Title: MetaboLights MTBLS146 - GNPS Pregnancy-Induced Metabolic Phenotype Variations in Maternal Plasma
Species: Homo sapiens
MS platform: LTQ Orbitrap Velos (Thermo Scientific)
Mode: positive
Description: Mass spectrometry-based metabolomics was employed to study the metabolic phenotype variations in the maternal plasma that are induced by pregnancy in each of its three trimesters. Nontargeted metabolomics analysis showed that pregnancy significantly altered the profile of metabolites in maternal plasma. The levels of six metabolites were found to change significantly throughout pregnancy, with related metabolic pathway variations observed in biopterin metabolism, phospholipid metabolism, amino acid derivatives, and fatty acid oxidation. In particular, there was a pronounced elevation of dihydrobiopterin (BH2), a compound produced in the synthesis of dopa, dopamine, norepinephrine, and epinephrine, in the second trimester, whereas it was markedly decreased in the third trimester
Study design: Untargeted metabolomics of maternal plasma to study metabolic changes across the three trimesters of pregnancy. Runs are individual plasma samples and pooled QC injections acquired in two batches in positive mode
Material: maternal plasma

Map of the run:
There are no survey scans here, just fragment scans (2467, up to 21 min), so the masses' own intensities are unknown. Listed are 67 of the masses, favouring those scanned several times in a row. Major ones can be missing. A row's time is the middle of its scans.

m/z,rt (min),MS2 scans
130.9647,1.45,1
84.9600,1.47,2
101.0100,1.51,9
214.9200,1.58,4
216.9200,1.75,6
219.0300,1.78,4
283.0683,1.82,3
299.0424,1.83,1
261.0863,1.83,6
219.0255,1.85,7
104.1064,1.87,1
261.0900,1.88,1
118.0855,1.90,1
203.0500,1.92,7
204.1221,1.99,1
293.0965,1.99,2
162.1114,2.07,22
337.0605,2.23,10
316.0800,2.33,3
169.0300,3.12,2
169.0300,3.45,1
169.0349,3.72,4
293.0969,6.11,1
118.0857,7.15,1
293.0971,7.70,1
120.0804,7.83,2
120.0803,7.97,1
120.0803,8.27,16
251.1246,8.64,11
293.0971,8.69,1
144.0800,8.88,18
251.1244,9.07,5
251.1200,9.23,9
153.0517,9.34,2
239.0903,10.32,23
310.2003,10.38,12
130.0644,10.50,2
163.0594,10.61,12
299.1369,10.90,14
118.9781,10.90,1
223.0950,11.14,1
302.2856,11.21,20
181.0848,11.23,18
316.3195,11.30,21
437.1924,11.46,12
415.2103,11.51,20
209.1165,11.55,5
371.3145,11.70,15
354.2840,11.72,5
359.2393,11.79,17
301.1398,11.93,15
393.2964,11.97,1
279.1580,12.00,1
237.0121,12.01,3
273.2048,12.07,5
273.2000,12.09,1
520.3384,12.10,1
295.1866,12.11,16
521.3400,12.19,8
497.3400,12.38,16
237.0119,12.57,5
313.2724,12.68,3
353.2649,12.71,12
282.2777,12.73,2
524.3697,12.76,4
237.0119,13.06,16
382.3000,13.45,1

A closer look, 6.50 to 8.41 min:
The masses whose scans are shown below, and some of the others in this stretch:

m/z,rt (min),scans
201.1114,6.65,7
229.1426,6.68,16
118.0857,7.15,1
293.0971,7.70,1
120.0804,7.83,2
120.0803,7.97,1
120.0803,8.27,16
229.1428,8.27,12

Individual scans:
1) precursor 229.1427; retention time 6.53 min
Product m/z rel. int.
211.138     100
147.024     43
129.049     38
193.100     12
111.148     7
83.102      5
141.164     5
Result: Ion formula C12H21O4+; adduct and structure open. A better scan would help confirm this. Much of the strong signal is not assigned to this ion.

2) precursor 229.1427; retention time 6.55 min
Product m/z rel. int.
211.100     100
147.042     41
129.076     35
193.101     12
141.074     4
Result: Best ion formula, uncertain: C12H21O4+. A better scan would help confirm this. Much of the strong signal is not assigned to this ion.

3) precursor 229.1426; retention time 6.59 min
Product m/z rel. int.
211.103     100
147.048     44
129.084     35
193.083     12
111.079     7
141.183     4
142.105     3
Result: Best ion formula, uncertain: C12H21O4+. A better scan would help confirm this. Much of the strong signal is not assigned to this ion.

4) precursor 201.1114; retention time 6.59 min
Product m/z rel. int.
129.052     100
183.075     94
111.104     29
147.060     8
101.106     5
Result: Best ion formula, uncertain: C10H17O4+. A better scan would help confirm this. Much of the strong signal is not assigned to this ion.

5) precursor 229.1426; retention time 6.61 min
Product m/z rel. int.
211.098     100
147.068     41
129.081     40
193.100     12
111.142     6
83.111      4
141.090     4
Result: Ion formula C12H21O4+; adduct and structure open. A better scan would help confirm this. Much of the strong signal is not assigned to this ion.

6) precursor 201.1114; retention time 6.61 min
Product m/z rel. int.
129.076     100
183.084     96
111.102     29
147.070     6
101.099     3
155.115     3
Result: Best ion formula, uncertain: C10H17O4+. A better scan would help confirm this. Much of the strong signal is not assigned to this ion.

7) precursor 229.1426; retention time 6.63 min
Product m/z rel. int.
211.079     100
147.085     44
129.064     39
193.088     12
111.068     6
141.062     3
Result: Best ion formula, uncertain: C12H21O4+. A better scan would help confirm this. Much of the strong signal is not assigned to this ion.

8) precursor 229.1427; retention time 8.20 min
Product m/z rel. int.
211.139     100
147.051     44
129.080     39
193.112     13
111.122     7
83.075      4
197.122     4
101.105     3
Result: Best ion formula, uncertain: C12H21O4+. Much of the strong signal is not assigned to this ion.

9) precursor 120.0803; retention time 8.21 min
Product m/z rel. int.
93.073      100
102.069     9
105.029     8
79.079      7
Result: Best ion formula, uncertain: C8H10N+. A better scan would help confirm this. Much of the strong signal is not assigned to this ion.

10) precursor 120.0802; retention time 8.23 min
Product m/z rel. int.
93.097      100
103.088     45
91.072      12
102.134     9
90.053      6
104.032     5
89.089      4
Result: Best ion formula, uncertain: C8H10N+. A better scan would help confirm this. Much of the strong signal is not assigned to this ion.

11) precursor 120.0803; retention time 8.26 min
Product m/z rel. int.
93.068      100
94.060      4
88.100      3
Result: Best ion formula, uncertain: C8H10N+. A better scan would help confirm this. Much of the strong signal is not assigned to this ion.

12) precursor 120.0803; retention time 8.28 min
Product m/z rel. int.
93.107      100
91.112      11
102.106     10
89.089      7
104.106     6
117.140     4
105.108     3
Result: Best ion formula, uncertain: C8H10N+. A better scan would help confirm this. Much of the strong signal is not assigned to this ion.

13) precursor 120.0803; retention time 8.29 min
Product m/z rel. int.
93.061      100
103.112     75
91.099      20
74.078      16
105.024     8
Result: Best ion formula, uncertain: C8H10N+. A better scan would help confirm this. Much of the strong signal is not assigned to this ion.

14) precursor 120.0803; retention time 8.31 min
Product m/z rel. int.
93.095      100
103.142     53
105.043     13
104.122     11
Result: Best ion formula, uncertain: C8H10N+. A better scan would help confirm this. Much of the strong signal is not assigned to this ion.

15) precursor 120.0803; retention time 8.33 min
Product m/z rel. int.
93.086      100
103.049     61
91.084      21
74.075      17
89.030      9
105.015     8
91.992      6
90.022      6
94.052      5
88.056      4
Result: Best ion formula, uncertain: C8H10N+. A better scan would help confirm this. Much of the strong signal is not assigned to this ion.

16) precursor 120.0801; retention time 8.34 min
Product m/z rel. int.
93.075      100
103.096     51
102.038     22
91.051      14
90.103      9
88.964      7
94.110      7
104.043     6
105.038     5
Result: Best ion formula, uncertain: C8H10N+. A better scan would help confirm this. Much of the strong signal is not assigned to this ion.

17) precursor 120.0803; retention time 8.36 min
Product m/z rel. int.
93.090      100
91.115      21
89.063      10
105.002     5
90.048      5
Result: Best ion formula, uncertain: C8H10N+. A better scan would help confirm this. Much of the strong signal is not assigned to this ion.

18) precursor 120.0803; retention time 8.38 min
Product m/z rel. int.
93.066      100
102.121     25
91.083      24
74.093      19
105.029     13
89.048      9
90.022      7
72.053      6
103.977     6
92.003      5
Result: Best ion formula, uncertain: C8H10N+. A better scan would help confirm this. Much of the strong signal is not assigned to this ion.

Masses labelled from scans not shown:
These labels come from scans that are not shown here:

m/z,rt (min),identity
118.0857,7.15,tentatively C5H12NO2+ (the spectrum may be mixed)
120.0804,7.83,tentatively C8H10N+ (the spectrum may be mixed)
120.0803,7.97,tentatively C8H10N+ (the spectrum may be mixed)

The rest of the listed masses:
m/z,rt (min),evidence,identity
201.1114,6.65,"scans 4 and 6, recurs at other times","tentatively C10H17O4+ (the spectrum may be mixed) (perhaps background, or a peak's tail)"
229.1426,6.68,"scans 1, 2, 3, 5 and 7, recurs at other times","probably C12H21O4+ (the spectrum may be mixed) (perhaps background, or a peak's tail)"
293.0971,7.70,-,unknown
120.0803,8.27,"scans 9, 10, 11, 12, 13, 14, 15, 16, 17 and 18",tentatively C8H10N+ (the spectrum may be mixed)
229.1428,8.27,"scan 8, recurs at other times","tentatively C12H21O4+ (the spectrum may be mixed) (perhaps background, or a peak's tail)"